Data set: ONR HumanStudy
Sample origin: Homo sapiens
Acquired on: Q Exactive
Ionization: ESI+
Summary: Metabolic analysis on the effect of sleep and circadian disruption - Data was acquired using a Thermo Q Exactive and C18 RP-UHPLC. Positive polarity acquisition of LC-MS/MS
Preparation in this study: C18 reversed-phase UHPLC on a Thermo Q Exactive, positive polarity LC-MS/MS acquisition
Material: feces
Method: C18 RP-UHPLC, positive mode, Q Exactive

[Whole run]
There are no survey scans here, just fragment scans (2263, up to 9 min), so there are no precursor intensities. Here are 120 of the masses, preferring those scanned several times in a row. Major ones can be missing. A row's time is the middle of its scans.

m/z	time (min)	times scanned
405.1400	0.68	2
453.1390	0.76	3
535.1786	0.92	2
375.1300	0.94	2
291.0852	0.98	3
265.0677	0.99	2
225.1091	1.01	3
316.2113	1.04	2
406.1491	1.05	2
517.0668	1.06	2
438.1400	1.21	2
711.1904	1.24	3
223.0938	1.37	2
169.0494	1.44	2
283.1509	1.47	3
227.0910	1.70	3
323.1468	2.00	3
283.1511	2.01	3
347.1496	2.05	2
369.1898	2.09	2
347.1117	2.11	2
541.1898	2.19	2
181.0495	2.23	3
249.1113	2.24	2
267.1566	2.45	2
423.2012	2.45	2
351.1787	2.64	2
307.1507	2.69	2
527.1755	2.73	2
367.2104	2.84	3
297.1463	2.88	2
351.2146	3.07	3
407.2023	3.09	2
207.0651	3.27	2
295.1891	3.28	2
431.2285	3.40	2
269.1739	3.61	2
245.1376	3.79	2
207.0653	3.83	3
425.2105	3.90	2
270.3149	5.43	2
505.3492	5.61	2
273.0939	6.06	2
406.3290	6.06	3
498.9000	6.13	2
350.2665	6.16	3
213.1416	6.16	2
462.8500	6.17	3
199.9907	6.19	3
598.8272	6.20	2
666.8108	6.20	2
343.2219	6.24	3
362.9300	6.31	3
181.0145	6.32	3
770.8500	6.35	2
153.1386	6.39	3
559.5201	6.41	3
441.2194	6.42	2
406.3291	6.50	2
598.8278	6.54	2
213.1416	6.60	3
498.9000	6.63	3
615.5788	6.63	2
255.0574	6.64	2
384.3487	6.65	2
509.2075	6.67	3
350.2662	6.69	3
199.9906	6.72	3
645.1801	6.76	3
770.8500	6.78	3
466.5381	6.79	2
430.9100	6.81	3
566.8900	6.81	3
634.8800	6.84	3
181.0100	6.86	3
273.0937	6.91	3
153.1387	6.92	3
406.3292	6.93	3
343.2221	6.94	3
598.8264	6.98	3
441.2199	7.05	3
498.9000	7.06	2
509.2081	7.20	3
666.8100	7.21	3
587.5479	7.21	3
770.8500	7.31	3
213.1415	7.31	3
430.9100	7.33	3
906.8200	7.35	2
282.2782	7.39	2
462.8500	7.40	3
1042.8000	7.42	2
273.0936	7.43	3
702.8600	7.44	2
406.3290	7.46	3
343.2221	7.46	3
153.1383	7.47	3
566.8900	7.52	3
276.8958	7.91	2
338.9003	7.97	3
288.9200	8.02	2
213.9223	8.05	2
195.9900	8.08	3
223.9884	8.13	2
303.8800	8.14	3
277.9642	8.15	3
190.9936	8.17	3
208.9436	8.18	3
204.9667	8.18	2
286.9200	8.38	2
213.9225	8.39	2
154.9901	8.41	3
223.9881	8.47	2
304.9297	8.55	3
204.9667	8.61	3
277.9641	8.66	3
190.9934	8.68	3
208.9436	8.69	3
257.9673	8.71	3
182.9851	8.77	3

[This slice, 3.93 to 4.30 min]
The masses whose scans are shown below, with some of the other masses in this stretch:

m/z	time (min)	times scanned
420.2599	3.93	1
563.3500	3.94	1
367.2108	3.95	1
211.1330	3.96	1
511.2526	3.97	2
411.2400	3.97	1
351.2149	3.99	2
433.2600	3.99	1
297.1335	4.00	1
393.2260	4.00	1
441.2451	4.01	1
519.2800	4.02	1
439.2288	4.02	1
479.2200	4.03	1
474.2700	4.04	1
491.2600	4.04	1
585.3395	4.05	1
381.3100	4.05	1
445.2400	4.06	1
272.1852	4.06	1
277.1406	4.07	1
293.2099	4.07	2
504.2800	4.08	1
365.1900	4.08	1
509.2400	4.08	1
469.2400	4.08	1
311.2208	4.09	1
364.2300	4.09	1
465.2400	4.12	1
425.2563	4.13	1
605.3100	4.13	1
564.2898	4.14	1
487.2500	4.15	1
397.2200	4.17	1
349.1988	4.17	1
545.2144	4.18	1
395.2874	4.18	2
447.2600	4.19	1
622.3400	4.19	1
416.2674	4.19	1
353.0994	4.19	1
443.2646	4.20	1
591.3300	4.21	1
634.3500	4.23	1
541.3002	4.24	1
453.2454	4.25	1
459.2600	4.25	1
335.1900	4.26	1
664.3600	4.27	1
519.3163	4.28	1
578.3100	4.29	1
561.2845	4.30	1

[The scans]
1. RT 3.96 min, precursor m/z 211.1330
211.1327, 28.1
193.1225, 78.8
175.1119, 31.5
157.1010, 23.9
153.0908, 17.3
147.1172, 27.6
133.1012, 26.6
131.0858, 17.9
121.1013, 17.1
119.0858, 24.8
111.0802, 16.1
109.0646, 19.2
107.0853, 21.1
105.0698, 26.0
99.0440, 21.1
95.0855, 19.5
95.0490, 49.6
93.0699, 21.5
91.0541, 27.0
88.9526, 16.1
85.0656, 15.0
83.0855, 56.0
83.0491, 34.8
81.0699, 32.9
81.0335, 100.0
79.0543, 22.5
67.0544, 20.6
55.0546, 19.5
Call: Ion formula C12H19O3+; adduct and structure open. (p = 1.00).
Peak assignments: m/z 55.0546 C4H7+; m/z 67.0544 C5H7+; m/z 79.0543 C6H7+; m/z 81.0335 C5H5O+; m/z 81.0699 C6H9+; m/z 83.0491 C5H7O+; m/z 83.0855 C6H11+; m/z 85.0656 C5H9O+; m/z 91.0541 C7H7+; m/z 93.0699 C7H9+; m/z 95.0490 C6H7O+; m/z 95.0855 C7H11+; m/z 99.0440 C5H7O2+; m/z 105.0698 C8H9+; m/z 107.0853 C8H11+; m/z 109.0646 C7H9O+; m/z 111.0802 C7H11O+; m/z 119.0858 C9H11+ (C3H8O3 lost); m/z 121.1013 C9H13+ (C3H6O3 lost); m/z 131.0858 C10H11+; m/z 133.1012 C10H13+ (C2H6O3 lost); m/z 147.1172 C11H15+ (CH2O2 + H2O lost); m/z 153.0908 C9H13O2+ (C3H6O lost); m/z 157.1010 C12H13+ (3 H2O lost); m/z 175.1119 C12H15O+ (2 H2O lost); m/z 193.1225 C12H17O2+ (H2O lost); m/z 211.1327 C12H19O3+ precursor

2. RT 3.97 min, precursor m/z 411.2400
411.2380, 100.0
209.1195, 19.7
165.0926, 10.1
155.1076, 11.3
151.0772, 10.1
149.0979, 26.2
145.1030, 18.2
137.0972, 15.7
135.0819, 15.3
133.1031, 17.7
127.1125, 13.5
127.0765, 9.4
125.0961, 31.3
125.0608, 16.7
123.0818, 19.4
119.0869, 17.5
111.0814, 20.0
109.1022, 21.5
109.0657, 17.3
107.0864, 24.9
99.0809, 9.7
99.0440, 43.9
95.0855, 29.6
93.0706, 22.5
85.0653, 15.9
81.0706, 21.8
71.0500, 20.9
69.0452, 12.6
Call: Ion formula C22H35O7+; adduct and structure open. (p = 0.97).
Peak assignments: m/z 71.0500 C4H7O+; m/z 81.0706 C6H9+; m/z 85.0653 C5H9O+; m/z 93.0706 C7H9+; m/z 95.0855 C7H11+; m/z 99.0440 C5H7O2+; m/z 99.0809 C6H11O+; m/z 107.0864 C8H11+; m/z 109.0657 C7H9O+; m/z 111.0814 C7H11O+; m/z 125.0961 C8H13O+; m/z 127.1125 C8H15O+; m/z 411.2380 C22H35O7+ precursor

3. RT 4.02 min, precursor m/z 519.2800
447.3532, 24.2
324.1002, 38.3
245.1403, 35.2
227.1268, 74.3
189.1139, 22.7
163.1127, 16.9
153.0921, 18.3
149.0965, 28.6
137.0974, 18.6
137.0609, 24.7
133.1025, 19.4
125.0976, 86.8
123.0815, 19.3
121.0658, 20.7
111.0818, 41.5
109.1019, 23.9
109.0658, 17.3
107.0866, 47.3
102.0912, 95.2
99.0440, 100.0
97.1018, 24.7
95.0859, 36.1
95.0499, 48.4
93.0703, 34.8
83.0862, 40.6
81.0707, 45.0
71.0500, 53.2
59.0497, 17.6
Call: Small ions: 149.0965 C10H13O+, 121.0658 C8H9O+, 109.1019 C8H13+, 109.0658 C7H9O+, 97.1018 C7H13+, 95.0859 C7H11+, 95.0499 C6H7O+, 93.0703 C7H9+, 83.0862 C6H11+, 81.0707 C6H9+, 71.0500 C4H7O+, 59.0497 C3H7O+.

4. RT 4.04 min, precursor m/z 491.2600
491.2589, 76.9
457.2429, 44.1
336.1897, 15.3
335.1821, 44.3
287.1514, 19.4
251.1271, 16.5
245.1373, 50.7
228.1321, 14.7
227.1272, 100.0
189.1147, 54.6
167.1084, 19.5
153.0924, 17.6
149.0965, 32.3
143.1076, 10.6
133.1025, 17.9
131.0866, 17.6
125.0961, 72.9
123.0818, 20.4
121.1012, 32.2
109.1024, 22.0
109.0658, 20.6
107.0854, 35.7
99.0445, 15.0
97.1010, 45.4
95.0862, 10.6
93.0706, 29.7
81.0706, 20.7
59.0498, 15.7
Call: Ion C25H40NaO8+, likely [M+Na]+ of C25H40O8; structure open. (p = 0.75).
Peak assignments: m/z 59.0498 C3H7O+; m/z 81.0706 C6H9+; m/z 93.0706 C7H9+; m/z 95.0862 C7H11+; m/z 97.1010 C7H13+; m/z 99.0445 C5H7O2+; m/z 107.0854 C8H11+; m/z 121.1012 C9H13+; m/z 125.0961 C8H13O+; m/z 143.1076 C8H15O2+; m/z 149.0965 C10H13O+; m/z 227.1272 C12H19O4+; m/z 251.1271 C14H19O4+; m/z 335.1821 C17H28NaO5+; m/z 491.2589 C25H40NaO8+ precursor

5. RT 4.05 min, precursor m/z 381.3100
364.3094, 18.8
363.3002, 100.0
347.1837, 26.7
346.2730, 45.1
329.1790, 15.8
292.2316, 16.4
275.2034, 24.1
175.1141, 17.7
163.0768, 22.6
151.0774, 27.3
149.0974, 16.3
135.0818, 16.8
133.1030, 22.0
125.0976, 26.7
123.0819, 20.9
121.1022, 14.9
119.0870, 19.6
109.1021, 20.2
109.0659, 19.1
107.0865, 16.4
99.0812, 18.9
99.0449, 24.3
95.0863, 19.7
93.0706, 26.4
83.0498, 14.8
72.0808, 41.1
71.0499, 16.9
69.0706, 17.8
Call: Ion C22H41N2O3+, likely [M+H]+ of C22H40N2O3; structure open. This scan alone may not settle the call. (p = 0.88).
Peak assignments: m/z 69.0706 C5H9+; m/z 71.0499 C4H7O+; m/z 72.0808 C4H10N+; m/z 83.0498 C5H7O+; m/z 93.0706 C7H9+; m/z 95.0863 C7H11+; m/z 99.0449 C5H7O2+; m/z 99.0812 C6H11O+; m/z 109.1021 C8H13+; m/z 346.2730 C22H36NO2+ (H2O + NH3 lost); m/z 363.3002 C22H39N2O2+ (H2O lost); m/z 364.3094 C22H40N2O2+•

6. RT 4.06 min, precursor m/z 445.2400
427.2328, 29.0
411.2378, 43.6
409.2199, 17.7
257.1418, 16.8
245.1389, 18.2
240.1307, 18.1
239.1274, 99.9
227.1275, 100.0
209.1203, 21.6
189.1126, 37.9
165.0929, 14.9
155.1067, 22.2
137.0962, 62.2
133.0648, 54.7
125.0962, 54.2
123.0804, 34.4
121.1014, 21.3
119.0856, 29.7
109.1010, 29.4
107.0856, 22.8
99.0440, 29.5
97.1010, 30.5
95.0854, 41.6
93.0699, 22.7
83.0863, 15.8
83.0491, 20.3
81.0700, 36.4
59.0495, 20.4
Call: Ion formula C22H37O9+; adduct and structure open. (p = 0.90).
Peak assignments: m/z 59.0495 C3H7O+; m/z 81.0700 C6H9+; m/z 83.0491 C5H7O+; m/z 83.0863 C6H11+; m/z 93.0699 C7H9+; m/z 95.0854 C7H11+; m/z 97.1010 C7H13+; m/z 99.0440 C5H7O2+; m/z 107.0856 C8H11+; m/z 109.1010 C8H13+; m/z 119.0856 C9H11+; m/z 121.1014 C9H13+; m/z 123.0804 C8H11O+; m/z 125.0962 C8H13O+; m/z 133.0648 C9H9O+; m/z 137.0962 C9H13O+; m/z 155.1067 C9H15O2+; m/z 189.1126 C9H17O4+; m/z 227.1275 C12H19O4+; m/z 239.1274 C13H19O4+; m/z 245.1389 C12H21O5+; m/z 409.2199 C22H33O7+ (2 H2O lost); m/z 427.2328 C22H35O8+ (H2O lost)

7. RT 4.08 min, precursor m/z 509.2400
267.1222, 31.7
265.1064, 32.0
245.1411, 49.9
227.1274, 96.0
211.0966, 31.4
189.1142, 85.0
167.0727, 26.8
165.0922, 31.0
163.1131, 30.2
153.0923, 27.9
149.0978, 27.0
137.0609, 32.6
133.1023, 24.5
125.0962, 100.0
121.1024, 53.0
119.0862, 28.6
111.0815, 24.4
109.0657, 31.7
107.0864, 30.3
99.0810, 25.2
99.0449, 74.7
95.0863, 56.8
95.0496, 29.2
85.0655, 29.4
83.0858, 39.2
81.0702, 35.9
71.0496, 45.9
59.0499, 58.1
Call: Small ions: 119.0862 C9H11+, 109.0657 C7H9O+, 107.0864 C8H11+, 99.0810 C6H11O+, 99.0449 C5H7O2+, 95.0863 C7H11+, 95.0496 C6H7O+, 85.0655 C5H9O+, 83.0858 C6H11+, 81.0702 C6H9+, 71.0496 C4H7O+, 59.0499 C3H7O+.

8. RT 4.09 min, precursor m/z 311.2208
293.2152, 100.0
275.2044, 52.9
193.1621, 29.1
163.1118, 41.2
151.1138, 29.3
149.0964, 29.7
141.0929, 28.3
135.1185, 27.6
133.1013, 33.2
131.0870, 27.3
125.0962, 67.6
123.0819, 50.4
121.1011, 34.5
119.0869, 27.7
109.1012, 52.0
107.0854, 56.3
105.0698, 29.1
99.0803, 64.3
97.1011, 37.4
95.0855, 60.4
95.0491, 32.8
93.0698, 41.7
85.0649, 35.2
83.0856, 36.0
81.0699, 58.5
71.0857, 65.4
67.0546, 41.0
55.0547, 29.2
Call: Ion formula C18H31O4+; adduct and structure open. (p = 1.00).
Peak assignments: m/z 55.0547 C4H7+; m/z 67.0546 C5H7+; m/z 71.0857 C5H11+; m/z 81.0699 C6H9+; m/z 83.0856 C6H11+; m/z 85.0649 C5H9O+; m/z 93.0698 C7H9+; m/z 95.0491 C6H7O+; m/z 95.0855 C7H11+; m/z 97.1011 C7H13+; m/z 99.0803 C6H11O+; m/z 105.0698 C8H9+; m/z 107.0854 C8H11+; m/z 109.1012 C8H13+; m/z 121.1011 C9H13+; m/z 125.0962 C8H13O+; m/z 133.1013 C10H13+; m/z 149.0964 C10H13O+; m/z 163.1118 C11H15O+

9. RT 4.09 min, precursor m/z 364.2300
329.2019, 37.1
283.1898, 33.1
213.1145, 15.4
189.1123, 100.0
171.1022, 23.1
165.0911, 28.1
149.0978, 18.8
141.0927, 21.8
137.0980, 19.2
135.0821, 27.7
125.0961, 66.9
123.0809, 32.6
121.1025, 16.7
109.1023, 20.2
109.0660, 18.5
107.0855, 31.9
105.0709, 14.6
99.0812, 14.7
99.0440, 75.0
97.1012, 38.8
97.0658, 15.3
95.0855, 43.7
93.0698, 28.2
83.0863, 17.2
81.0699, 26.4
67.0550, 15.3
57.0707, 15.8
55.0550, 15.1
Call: Ion C17H34NO7+, likely [M+NH4]+ of C17H30O7; structure open. (p = 0.96).
Peak assignments: m/z 55.0550 C4H7+; m/z 57.0707 C4H9+; m/z 67.0550 C5H7+; m/z 81.0699 C6H9+; m/z 83.0863 C6H11+; m/z 93.0698 C7H9+; m/z 95.0855 C7H11+; m/z 97.1012 C7H13+; m/z 99.0440 C5H7O2+; m/z 99.0812 C6H11O+; m/z 107.0855 C8H11+; m/z 123.0809 C8H11O+; m/z 125.0961 C8H13O+; m/z 165.0911 C10H13O2+; m/z 171.1022 C9H15O3+; m/z 189.1123 C9H17O4+; m/z 283.1898 C16H27O4+

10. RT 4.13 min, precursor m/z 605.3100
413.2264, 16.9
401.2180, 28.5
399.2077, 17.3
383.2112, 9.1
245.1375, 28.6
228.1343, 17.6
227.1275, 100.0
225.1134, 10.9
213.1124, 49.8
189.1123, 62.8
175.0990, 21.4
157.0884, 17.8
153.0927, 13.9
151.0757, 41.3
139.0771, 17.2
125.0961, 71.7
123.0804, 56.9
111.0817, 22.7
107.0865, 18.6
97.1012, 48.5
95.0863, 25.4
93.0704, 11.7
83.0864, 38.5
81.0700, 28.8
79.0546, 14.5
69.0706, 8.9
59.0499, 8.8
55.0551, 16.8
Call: Small ions: 107.0865 C8H11+, 97.1012 C7H13+, 95.0863 C7H11+, 93.0704 C7H9+, 83.0864 C6H11+, 81.0700 C6H9+, 79.0546 C6H7+, 69.0706 C5H9+, 59.0499 C3H7O+, 55.0551 C4H7+.

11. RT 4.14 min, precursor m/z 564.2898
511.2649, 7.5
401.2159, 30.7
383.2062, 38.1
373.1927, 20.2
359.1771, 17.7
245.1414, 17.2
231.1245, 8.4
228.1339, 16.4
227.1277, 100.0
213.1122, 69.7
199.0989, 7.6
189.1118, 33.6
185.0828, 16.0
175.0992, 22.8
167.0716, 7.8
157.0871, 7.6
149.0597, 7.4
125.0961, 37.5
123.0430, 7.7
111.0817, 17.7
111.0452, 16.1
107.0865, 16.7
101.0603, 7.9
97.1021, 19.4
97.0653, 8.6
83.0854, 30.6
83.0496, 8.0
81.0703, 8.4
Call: Small ions: 101.0603 C5H9O2+, 97.1021 C7H13+, 97.0653 C6H9O+, 83.0854 C6H11+, 83.0496 C5H7O+, 81.0703 C6H9+.

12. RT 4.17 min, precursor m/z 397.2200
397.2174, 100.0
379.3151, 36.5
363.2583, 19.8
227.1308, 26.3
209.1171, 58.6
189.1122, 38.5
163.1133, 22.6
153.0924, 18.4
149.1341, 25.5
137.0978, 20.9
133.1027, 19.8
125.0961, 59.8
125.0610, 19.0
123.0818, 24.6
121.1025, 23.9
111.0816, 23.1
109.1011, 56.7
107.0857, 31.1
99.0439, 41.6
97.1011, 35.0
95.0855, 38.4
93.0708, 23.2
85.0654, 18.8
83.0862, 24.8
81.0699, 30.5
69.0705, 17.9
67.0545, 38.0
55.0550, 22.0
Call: Ion formula probably C19H34NaO7+. The call may need more than this one scan. (p = 0.51).
Peak assignments: m/z 55.0550 C4H7+; m/z 67.0545 C5H7+; m/z 69.0705 C5H9+; m/z 81.0699 C6H9+; m/z 83.0862 C6H11+; m/z 85.0654 C5H9O+; m/z 93.0708 C7H9+; m/z 95.0855 C7H11+; m/z 97.1011 C7H13+; m/z 99.0439 C5H7O2+; m/z 107.0857 C8H11+; m/z 109.1011 C8H13+; m/z 125.0961 C8H13O+; m/z 189.1122 C9H17O4+; m/z 209.1171 C12H17O3+; m/z 397.2174 C19H34NaO7+ precursor

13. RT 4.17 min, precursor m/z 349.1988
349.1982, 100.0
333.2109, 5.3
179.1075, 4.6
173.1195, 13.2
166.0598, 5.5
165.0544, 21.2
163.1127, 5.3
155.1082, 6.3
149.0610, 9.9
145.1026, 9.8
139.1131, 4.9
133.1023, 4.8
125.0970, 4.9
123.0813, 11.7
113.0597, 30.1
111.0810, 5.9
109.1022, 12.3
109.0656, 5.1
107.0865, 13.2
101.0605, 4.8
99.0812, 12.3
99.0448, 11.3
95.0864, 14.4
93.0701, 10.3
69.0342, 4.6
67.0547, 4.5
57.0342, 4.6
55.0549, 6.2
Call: Ion formula C20H29O5+; adduct and structure open. May be an in-source fragment. (p = 0.91).
Peak assignments: m/z 55.0549 C4H7+; m/z 57.0342 C3H5O+; m/z 67.0547 C5H7+; m/z 69.0342 C4H5O+; m/z 93.0701 C7H9+; m/z 95.0864 C7H11+; m/z 99.0448 C5H7O2+; m/z 99.0812 C6H11O+; m/z 101.0605 C5H9O2+; m/z 109.0656 C7H9O+; m/z 111.0810 C7H11O+; m/z 113.0597 C6H9O2+; m/z 123.0813 C8H11O+; m/z 125.0970 C8H13O+; m/z 165.0544 C9H9O3+; m/z 179.1075 C11H15O2+; m/z 349.1982 C20H29O5+ precursor

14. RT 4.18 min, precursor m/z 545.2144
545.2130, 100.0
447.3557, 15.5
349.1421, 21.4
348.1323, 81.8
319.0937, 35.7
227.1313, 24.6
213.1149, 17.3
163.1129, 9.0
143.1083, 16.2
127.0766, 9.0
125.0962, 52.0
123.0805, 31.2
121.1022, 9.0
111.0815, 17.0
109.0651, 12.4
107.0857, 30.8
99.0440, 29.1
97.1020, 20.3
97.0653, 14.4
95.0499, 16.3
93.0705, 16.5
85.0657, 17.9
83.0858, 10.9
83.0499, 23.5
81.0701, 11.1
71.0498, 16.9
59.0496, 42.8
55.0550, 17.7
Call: Small ions: 109.0651 C7H9O+, 107.0857 C8H11+, 97.1020 C7H13+, 97.0653 C6H9O+, 95.0499 C6H7O+, 93.0705 C7H9+, 85.0657 C5H9O+, 83.0858 C6H11+, 83.0499 C5H7O+, 81.0701 C6H9+, 71.0498 C4H7O+, 59.0496 C3H7O+, 55.0550 C4H7+.

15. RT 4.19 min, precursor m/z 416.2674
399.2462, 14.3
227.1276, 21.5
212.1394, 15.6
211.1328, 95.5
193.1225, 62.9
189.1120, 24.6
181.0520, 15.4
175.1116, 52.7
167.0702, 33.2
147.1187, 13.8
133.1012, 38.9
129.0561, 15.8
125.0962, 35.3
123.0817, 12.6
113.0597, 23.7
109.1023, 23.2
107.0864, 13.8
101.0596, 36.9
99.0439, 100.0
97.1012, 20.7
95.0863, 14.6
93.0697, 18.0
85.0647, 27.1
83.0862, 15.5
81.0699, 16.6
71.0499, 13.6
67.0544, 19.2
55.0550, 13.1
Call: Ion C21H38NO7+, likely [M+NH4]+ of C21H34O7; structure open. (p = 0.97).
Peak assignments: m/z 55.0550 C4H7+; m/z 67.0544 C5H7+; m/z 71.0499 C4H7O+; m/z 81.0699 C6H9+; m/z 83.0862 C6H11+; m/z 85.0647 C5H9O+; m/z 93.0697 C7H9+; m/z 95.0863 C7H11+; m/z 97.1012 C7H13+; m/z 99.0439 C5H7O2+; m/z 101.0596 C5H9O2+; m/z 107.0864 C8H11+; m/z 113.0597 C6H9O2+; m/z 125.0962 C8H13O+; m/z 133.1012 C10H13+; m/z 167.0702 C9H11O3+; m/z 175.1116 C12H15O+; m/z 181.0520 C12H7NO+•; m/z 189.1120 C9H17O4+; m/z 193.1225 C12H17O2+; m/z 211.1328 C12H19O3+; m/z 227.1276 C12H19O4+

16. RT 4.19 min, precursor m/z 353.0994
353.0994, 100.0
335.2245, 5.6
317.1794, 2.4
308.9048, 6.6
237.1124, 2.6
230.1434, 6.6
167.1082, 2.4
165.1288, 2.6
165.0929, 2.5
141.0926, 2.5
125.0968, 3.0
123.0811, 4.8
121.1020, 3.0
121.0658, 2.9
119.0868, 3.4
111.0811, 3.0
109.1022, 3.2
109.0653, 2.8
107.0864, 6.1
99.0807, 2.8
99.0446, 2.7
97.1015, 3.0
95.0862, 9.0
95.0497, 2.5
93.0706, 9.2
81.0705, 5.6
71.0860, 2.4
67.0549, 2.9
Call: Ion C18H18NaO6+, likely [M+Na]+ of C18H18O6; structure open. This ion alone may not settle the call. (p = 0.88).
Peak assignments: m/z 67.0549 C5H7+; m/z 71.0860 C5H11+; m/z 81.0705 C6H9+; m/z 93.0706 C7H9+; m/z 95.0497 C6H7O+; m/z 95.0862 C7H11+; m/z 97.1015 C7H13+; m/z 99.0446 C5H7O2+; m/z 99.0807 C6H11O+; m/z 107.0864 C8H11+; m/z 109.0653 C7H9O+; m/z 111.0811 C7H11O+; m/z 121.1020 C9H13+; m/z 123.0811 C8H11O+; m/z 125.0968 C8H13O+; m/z 353.0994 C18H18NaO6+ precursor

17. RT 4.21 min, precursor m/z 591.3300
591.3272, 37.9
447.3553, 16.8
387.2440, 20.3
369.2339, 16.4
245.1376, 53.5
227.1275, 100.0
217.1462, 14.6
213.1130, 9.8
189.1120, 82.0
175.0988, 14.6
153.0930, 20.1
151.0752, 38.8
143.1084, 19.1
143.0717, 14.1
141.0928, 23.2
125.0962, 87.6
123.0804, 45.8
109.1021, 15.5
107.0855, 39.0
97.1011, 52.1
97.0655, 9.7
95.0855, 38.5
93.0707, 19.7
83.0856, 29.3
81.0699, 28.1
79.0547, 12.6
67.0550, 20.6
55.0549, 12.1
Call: Small ions: 109.1021 C8H13+, 107.0855 C8H11+, 97.1011 C7H13+, 97.0655 C6H9O+, 95.0855 C7H11+, 93.0707 C7H9+, 83.0856 C6H11+, 81.0699 C6H9+, 79.0547 C6H7+, 67.0550 C5H7+, 55.0549 C4H7+.

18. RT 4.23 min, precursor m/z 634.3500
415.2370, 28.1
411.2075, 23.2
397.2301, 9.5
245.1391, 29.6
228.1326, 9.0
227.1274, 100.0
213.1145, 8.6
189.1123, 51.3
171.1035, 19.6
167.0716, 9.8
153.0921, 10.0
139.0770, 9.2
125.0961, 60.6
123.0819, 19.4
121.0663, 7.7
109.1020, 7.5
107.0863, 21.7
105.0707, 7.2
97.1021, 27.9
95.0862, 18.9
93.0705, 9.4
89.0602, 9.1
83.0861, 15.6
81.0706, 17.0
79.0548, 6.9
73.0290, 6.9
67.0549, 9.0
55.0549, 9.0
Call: Small ions: 109.1020 C8H13+, 107.0863 C8H11+, 105.0707 C8H9+, 97.1021 C7H13+, 95.0862 C7H11+, 93.0705 C7H9+, 89.0602 C4H9O2+, 83.0861 C6H11+, 81.0706 C6H9+, 79.0548 C6H7+, 73.0290 C3H5O2+, 67.0549 C5H7+, 55.0549 C4H7+.

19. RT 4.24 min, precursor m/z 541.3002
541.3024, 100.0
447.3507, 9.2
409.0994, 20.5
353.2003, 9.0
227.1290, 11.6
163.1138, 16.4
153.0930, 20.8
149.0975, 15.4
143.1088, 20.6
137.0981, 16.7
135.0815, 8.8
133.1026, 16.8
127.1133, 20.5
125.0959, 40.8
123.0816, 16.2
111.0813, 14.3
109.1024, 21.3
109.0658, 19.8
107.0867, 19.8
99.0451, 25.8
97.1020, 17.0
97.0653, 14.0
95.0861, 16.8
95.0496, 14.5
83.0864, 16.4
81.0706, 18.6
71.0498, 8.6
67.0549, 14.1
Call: Small ions: 111.0813 C7H11O+, 97.1020 C7H13+, 97.0653 C6H9O+, 95.0861 C7H11+, 95.0496 C6H7O+, 83.0864 C6H11+, 81.0706 C6H9+, 71.0498 C4H7O+, 67.0549 C5H7+.

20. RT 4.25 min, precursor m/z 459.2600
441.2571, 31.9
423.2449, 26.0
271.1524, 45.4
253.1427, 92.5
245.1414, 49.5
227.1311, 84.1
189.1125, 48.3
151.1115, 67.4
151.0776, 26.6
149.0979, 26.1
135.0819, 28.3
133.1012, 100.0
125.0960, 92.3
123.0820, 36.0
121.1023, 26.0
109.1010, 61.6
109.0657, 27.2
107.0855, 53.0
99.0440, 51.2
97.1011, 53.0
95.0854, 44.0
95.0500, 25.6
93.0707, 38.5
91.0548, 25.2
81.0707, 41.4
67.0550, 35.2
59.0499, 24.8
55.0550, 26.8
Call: Ion formula C23H39O9+; adduct and structure open. (p = 0.96).
Peak assignments: m/z 55.0550 C4H7+; m/z 59.0499 C3H7O+; m/z 67.0550 C5H7+; m/z 81.0707 C6H9+; m/z 91.0548 C7H7+; m/z 93.0707 C7H9+; m/z 95.0500 C6H7O+; m/z 95.0854 C7H11+; m/z 97.1011 C7H13+; m/z 99.0440 C5H7O2+; m/z 107.0855 C8H11+; m/z 109.0657 C7H9O+; m/z 109.1010 C8H13+; m/z 125.0960 C8H13O+; m/z 133.1012 C10H13+; m/z 151.1115 C10H15O+; m/z 189.1125 C9H17O4+; m/z 253.1427 C14H21O4+; m/z 271.1524 C14H23O5+

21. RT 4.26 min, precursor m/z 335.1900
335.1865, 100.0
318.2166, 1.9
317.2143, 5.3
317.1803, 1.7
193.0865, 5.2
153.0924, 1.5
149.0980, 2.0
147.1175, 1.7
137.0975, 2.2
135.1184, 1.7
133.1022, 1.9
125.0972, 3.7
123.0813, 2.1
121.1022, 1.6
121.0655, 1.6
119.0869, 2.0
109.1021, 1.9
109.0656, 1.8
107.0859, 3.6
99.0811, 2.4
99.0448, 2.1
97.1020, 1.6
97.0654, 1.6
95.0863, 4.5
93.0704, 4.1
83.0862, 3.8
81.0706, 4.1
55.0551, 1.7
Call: Neutral losses: H2O to 317.1803. Small ions: 147.1175 C11H15+, 123.0813 C8H11O+, 121.0655 C8H9O+, 109.1021 C8H13+, 109.0656 C7H9O+, 107.0859 C8H11+, 99.0811 C6H11O+, 99.0448 C5H7O2+, 97.1020 C7H13+, 97.0654 C6H9O+, 95.0863 C7H11+, 93.0704 C7H9+, 83.0862 C6H11+, 81.0706 C6H9+, 55.0551 C4H7+.

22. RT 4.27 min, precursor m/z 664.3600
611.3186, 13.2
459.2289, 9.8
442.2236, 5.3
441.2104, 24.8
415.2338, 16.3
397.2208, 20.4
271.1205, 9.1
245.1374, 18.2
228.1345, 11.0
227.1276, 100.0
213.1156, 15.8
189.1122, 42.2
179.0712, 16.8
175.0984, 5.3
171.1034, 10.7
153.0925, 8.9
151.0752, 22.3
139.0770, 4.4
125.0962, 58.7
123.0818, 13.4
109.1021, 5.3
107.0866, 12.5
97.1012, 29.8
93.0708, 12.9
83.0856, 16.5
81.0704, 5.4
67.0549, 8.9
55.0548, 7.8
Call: Small ions: 109.1021 C8H13+, 97.1012 C7H13+, 93.0708 C7H9+, 83.0856 C6H11+, 81.0704 C6H9+, 67.0549 C5H7+, 55.0548 C4H7+.

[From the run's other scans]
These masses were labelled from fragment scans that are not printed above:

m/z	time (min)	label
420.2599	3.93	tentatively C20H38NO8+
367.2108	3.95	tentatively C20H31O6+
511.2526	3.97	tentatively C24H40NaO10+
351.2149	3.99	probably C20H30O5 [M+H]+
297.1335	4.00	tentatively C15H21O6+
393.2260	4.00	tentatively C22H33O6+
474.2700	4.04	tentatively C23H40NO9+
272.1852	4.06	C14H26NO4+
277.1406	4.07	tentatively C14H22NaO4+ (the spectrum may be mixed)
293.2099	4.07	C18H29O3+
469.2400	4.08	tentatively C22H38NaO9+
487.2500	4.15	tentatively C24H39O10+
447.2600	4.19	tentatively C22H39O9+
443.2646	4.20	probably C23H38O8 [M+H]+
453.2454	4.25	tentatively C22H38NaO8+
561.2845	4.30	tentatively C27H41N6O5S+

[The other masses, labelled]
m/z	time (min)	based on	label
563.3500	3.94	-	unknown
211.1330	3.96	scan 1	C12H19O3+
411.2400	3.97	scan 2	C22H35O7+
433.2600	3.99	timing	probably [M+H-2H2O]+ of the molecule that gives 491.2600 (C25H40O8)
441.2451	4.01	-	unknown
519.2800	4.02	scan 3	unknown
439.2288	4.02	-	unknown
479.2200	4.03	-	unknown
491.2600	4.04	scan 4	probably C25H40O8 [M+Na]+
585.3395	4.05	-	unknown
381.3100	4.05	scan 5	probably C22H40N2O3 [M+H]+
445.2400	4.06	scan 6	C22H37O9+
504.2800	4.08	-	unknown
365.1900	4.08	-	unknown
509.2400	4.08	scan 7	unknown
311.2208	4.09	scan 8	C18H31O4+
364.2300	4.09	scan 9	probably C17H30O7 [M+NH4]+
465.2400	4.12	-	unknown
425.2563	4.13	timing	probably [M+H-H2O]+ of the molecule that gives 443.2646 (C23H38O8)
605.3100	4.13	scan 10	unknown
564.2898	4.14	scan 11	unknown
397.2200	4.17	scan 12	tentatively C19H34NaO7+
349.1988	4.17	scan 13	probably C20H29O5+
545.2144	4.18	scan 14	unknown
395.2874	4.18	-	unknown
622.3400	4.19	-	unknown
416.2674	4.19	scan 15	probably C21H34O7 [M+NH4]+
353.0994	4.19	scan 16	probably C18H18O6 [M+Na]+
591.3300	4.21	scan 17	unknown
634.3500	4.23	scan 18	unknown
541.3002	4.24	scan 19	unknown
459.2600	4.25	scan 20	C23H39O9+
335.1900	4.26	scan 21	unknown
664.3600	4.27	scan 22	unknown
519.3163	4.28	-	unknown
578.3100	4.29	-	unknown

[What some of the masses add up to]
- At 4.04 min, 2 masses probably come from one molecule, C25H40O8: 491.2600 [M+Na]+ and 433.2600 [M+H-2H2O]+.
- At 4.20 min, 2 masses probably come from one molecule, C23H38O8: 443.2646 [M+H]+ and 425.2563 [M+H-H2O]+.